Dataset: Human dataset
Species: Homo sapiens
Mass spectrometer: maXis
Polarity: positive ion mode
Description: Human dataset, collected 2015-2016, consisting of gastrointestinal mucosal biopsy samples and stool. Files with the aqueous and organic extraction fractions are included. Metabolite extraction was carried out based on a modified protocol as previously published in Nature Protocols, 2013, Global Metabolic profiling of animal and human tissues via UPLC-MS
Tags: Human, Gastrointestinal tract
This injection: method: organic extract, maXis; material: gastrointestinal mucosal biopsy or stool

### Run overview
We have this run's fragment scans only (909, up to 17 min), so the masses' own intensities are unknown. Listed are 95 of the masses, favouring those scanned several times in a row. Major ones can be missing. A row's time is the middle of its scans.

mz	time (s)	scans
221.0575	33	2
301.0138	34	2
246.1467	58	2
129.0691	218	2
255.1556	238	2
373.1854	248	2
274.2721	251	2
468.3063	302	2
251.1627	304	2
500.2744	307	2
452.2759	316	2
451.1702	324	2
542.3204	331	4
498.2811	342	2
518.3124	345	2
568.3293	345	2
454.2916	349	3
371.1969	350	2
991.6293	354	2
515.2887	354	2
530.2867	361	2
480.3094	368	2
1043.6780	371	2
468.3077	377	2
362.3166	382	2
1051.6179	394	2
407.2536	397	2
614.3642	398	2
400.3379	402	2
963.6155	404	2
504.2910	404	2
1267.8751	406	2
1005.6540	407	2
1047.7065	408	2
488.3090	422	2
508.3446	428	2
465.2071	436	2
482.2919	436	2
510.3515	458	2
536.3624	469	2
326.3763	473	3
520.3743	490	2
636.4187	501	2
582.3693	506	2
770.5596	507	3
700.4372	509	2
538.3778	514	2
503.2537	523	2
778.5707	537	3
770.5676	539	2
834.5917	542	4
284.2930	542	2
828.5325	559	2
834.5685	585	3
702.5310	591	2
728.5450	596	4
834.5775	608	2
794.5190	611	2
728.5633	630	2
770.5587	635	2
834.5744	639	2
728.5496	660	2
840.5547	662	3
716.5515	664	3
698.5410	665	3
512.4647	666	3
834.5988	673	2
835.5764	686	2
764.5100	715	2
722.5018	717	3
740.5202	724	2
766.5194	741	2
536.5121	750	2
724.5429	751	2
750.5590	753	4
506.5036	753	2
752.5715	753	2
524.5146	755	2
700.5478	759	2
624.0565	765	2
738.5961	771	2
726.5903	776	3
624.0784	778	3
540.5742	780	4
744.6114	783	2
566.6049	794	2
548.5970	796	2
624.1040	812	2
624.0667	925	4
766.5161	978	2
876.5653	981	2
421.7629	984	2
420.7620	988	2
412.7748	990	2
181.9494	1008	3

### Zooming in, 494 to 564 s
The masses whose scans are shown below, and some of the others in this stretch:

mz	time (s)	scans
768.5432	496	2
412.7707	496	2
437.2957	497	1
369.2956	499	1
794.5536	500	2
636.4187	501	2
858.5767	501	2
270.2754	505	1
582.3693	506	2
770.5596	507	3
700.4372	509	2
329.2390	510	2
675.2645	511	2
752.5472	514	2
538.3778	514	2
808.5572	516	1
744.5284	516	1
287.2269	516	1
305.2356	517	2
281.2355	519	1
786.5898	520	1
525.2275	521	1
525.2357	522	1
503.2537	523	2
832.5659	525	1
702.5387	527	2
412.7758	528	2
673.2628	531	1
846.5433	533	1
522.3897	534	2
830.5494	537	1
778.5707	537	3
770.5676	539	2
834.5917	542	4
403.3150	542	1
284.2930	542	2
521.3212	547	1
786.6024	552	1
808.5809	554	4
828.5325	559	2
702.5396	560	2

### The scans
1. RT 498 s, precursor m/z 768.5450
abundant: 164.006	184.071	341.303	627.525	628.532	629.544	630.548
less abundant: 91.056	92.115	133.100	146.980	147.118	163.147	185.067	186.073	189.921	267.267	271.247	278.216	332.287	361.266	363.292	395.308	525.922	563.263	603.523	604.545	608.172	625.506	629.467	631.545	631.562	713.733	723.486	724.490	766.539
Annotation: Best ion formula, uncertain: C43H79NO8P+.
Peak assignments:
- m/z 724.490 C40H71NO8P+ (loss of C3H8)
- m/z 723.486 C41H72O8P+ (loss of C2H7N)
- m/z 631.562 C41H75O4+
- m/z 341.303 C21H41O3+
- m/z 267.267 C18H35O+
- m/z 163.147 C12H19+
- m/z 133.100 C10H13+

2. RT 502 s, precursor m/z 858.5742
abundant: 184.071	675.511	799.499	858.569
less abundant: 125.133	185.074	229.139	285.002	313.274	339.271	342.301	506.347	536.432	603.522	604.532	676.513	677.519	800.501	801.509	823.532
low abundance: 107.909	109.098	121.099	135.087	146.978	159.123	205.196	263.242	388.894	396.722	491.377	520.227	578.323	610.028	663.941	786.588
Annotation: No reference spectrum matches. Formula: undetermined. Precursor loses C3H9N to 799.499. By mass alone: 125.133 C9H17+.

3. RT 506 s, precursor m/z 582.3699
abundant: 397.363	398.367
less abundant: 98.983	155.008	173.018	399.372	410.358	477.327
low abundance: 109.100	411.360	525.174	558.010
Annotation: A weak lead: LPS 22:0, C28H56NO9P, [M+H]+. This scan alone may not settle the call.
Peak assignments:
- m/z 410.358 C25H48NO3+
- m/z 397.363 C25H49O3+
- m/z 109.100 C8H13+
- m/z 98.983 H4O4P+

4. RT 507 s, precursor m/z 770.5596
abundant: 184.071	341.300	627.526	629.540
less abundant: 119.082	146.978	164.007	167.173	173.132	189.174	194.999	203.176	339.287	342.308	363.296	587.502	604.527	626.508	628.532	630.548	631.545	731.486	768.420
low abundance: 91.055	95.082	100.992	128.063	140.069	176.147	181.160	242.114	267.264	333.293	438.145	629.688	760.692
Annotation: Composition C43H81NO8P+; not identified further. This scan alone may not settle the call.
Peak assignments:
- m/z 604.527 C38H70NO4+
- m/z 587.502 C38H67O4+
- m/z 341.300 C21H41O3+
- m/z 339.287 C21H39O3+
- m/z 173.132 C13H17+
- m/z 140.069 C7H10NO2+
- m/z 91.055 C7H7+

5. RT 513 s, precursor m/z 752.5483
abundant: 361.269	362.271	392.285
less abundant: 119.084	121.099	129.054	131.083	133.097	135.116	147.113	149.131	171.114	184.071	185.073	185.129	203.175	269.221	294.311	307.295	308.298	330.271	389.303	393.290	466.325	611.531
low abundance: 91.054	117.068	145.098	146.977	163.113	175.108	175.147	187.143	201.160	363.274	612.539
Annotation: Best ion formula, uncertain: C43H79NO7P+. This scan alone may not settle the call.
Peak assignments:
- m/z 466.325 C23H49NO6P+
- m/z 389.303 C25H41O3+
- m/z 361.269 C23H37O3+
- m/z 307.295 C21H39O+
- m/z 294.311 C20H40N+
- m/z 175.147 C13H19+
- m/z 171.114 C13H15+
- m/z 149.131 C11H17+
- m/z 135.116 C10H15+
- m/z 131.083 C10H11+
- m/z 129.054 C6H9O3+
- m/z 121.099 C9H13+
- m/z 119.084 C9H11+
- m/z 117.068 C9H9+
- m/z 91.054 C7H7+

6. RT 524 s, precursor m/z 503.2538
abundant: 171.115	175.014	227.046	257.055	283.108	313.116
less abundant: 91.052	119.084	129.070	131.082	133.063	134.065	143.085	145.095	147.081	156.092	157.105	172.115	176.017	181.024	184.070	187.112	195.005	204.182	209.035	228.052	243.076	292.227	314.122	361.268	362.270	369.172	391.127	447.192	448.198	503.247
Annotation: Best ion formula, uncertain: C28H40O6P+.
Peak assignments:
- m/z 447.192 C24H32O6P+ (loss of C4H8)
- m/z 391.127 C20H24O6P+
- m/z 361.268 C23H37O3+
- m/z 313.116 C15H22O5P+
- m/z 283.108 C14H20O4P+
- m/z 257.055 C11H14O5P+
- m/z 243.076 C11H16O4P+
- m/z 209.035 C10H10O3P+
- m/z 187.112 C13H15O+
- m/z 181.024 C5H10O5P+
- m/z 175.014 C6H8O4P+
- m/z 171.115 C13H15+
- m/z 147.081 C10H11O+
- m/z 143.085 C11H11+
- m/z 133.063 C9H9O+
- m/z 129.070 C10H9+
- m/z 119.084 C9H11+

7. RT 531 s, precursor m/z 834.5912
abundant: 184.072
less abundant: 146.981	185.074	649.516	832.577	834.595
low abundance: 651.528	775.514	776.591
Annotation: A weak lead: PC 40:6, C48H84NO8P, [M+H]+.
Peak assignments:
- m/z 834.595 precursor
- m/z 776.591 C46H83NO6P+ (loss of C2H2O2)

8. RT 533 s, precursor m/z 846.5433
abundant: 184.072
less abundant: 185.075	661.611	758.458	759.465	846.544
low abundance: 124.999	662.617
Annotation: Best ion formula, uncertain: C44H81NO12P+.
Peak assignments:
- m/z 758.458 C39H69NO11P+ (loss of C5H12O)
- m/z 661.611 C43H81O4+
- m/z 124.999 C2H6O4P+

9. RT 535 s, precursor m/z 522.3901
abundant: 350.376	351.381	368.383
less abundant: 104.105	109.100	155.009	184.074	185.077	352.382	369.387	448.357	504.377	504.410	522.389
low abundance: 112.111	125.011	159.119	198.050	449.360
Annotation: Likely the lipid LPE O-22:1 (C27H56NO6P, [M+H]+). This scan alone may not settle the call.
Peak assignments:
- m/z 522.389 precursor
- m/z 504.377 C27H55NO5P+ (loss of H2O)
- m/z 368.383 C24H50NO+
- m/z 350.376 C24H48N+
- m/z 198.050 C5H13NO5P+
- m/z 155.009 C3H8O5P+
- m/z 112.111 C7H14N+
- m/z 109.100 C8H13+
- m/z 104.105 C5H14NO+

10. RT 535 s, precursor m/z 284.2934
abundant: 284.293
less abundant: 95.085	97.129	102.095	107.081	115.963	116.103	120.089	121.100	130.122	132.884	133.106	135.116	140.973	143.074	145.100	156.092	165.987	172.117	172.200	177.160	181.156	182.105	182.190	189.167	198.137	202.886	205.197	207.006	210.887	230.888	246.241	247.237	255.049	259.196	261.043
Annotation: Best ion formula, uncertain: C18H38NO+. This scan alone may not settle the call.

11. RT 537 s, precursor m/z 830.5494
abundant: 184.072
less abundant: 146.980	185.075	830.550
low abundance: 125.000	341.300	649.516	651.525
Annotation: Tentatively CCCCCCC=CCCCCCCCC(=O)OCC(COP(=O)([O-])OCC[N+](C)(C)C)OC(=O)CCCCCCC1C(=O)CC(O)C1C=CC(O)CCCCC or a related isomer (C44H80NO11P, [M+H]+).
Peak assignments:
- m/z 830.550 precursor
- m/z 341.300 C21H41O3+
- m/z 125.000 C2H6O4P+

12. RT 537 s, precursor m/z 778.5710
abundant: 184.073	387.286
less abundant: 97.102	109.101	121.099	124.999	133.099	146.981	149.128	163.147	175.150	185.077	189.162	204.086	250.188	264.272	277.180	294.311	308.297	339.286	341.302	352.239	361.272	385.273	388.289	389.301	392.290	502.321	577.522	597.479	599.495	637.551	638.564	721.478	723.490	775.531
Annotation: Best ion formula, uncertain: C45H81NO7P+.
Peak assignments:
- m/z 637.551 C43H73O3+
- m/z 389.301 C25H41O3+
- m/z 387.286 C25H39O3+
- m/z 385.273 C25H37O3+
- m/z 361.272 C23H37O3+
- m/z 341.302 C21H41O3+
- m/z 339.286 C21H39O3+
- m/z 294.311 C20H40N+
- m/z 189.162 C14H21+
- m/z 163.147 C12H19+
- m/z 133.099 C10H13+
- m/z 124.999 C2H6O4P+
- m/z 109.101 C8H13+
- m/z 97.102 C7H13+

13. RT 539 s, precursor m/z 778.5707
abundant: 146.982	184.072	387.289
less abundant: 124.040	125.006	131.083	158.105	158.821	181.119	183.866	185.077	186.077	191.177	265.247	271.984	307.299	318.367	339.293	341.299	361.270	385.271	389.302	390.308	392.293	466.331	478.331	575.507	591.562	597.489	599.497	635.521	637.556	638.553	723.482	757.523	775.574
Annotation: Best ion formula, uncertain: C45H81NO7P+.
Peak assignments:
- m/z 637.556 C43H73O3+
- m/z 597.489 C39H65O4+
- m/z 390.308 C21H45NO3P+
- m/z 389.302 C25H41O3+
- m/z 387.289 C25H39O3+
- m/z 361.270 C23H37O3+
- m/z 307.299 C21H39O+
- m/z 191.177 C14H23+

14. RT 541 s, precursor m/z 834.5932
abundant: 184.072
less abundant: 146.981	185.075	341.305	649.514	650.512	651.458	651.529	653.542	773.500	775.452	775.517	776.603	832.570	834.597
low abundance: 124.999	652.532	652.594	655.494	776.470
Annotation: Likely the lipid PC 40:6 (C48H84NO8P, [M+H]+).
Peak assignments:
- m/z 834.597 precursor
- m/z 775.517 C45H76O8P+ (loss of C3H9N)
- m/z 341.305 C21H41O3+
- m/z 124.999 C2H6O4P+

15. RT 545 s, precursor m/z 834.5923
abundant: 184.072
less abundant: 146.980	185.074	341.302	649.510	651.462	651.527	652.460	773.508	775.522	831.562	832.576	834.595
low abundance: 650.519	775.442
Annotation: Likely formula C48H84NO8P ([M+H]+, ion C48H85NO8P+).
Peak assignments:
- m/z 834.595 precursor
- m/z 775.522 C45H76O8P+ (loss of C3H9N)
- m/z 650.519 C39H73NO4P+
- m/z 341.302 C21H41O3+

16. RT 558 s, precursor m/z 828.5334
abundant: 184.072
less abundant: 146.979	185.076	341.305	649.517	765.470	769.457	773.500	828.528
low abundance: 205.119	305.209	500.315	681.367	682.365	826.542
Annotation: Likely formula C44H78NO11P ([M+H]+, ion C44H79NO11P+). Likely class: Glycerophospholipids.
Peak assignments:
- m/z 828.528 precursor
- m/z 769.457 C41H70O11P+ (loss of C3H9N)
- m/z 765.470 C42H70O10P+
- m/z 341.305 C21H41O3+
- m/z 305.209 C19H29O3+
- m/z 205.119 C13H17O2+

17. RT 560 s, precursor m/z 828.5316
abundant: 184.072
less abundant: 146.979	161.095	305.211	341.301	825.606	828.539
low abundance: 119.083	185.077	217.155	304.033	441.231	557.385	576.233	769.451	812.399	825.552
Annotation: Likely formula C44H78NO11P ([M+H]+, ion C44H79NO11P+). This scan alone may not settle the call.
Peak assignments:
- m/z 828.539 precursor
- m/z 341.301 C21H41O3+
- m/z 305.211 C19H29O3+
- m/z 161.095 C11H13O+
Structure candidates for C44H78NO11P [M+H]+, most likely first:
- CCCCCC=CCC1C(=CC2OC2CCCC(=O)OC(COC(=O)CCCCCCCCCCCCCCC)COP(=O)([O-])OCC[N+](C)(C)C)C(=O)CC1O: 0.25
- something else: 0.75

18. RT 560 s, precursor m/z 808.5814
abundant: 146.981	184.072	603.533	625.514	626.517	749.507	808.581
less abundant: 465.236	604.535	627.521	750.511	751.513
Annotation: Composition C46H83NO8P+; not identified further. This scan alone may not settle the call.
Peak assignments:
- m/z 808.581 precursor
- m/z 749.507 C43H74O8P+ (loss of C3H9N)
- m/z 603.533 C39H71O4+
- m/z 465.236 C25H38O6P+

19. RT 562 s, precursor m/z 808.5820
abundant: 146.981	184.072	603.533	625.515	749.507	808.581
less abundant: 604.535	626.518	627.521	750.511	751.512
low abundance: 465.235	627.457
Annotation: Composition C44H84NNaO8P+; not identified further.
Peak assignments:
- m/z 808.581 precursor
- m/z 749.507 C41H75NaO8P+ (loss of C3H9N)
- m/z 465.235 C23H39NaO6P+
- m/z 146.981 C2H5NaO4P+

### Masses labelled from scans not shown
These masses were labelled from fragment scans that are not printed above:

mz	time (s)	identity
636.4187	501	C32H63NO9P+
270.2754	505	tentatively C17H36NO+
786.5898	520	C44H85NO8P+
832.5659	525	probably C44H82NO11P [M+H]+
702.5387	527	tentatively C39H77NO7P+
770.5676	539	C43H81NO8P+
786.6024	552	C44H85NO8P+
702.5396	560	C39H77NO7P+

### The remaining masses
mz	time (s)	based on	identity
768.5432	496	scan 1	tentatively C43H79NO8P+
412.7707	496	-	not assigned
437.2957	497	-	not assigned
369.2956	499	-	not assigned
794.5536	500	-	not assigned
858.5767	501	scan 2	not assigned
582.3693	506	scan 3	tentatively LPS 22:0, C28H56NO9P [M+H]+
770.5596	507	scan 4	probably C43H81NO8P+
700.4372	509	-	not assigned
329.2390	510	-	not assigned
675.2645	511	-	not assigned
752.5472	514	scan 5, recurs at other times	tentatively C43H79NO7P+ (perhaps background, or a peak's tail)
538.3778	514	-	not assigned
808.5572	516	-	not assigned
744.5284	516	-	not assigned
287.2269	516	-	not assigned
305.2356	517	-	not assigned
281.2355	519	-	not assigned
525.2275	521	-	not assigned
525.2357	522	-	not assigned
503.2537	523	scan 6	tentatively C28H40O6P+
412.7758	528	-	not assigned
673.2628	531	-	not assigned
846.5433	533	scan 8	tentatively C44H81NO12P+
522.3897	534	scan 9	likely LPE O-22:1, C27H56NO6P [M+H]+
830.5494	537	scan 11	tentatively CCCCCCC=CCCCCCCCC(=O)OCC(COP(=O)([O-])OCC[N+](C)(C)C)OC(=O)CCCCCCC1C(=O)CC(O)C1C=CC(O)CCCCC or an isomer, C44H80NO11P [M+H]+
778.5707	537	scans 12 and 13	tentatively C45H81NO7P+
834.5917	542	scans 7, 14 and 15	likely PC 40:6, C48H84NO8P [M+H]+
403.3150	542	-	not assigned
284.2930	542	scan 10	tentatively C18H38NO+
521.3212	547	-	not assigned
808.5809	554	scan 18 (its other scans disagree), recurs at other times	probably C46H83NO8P+ (perhaps background, or a peak's tail)
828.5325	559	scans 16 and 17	probably C44H78NO11P [M+H]+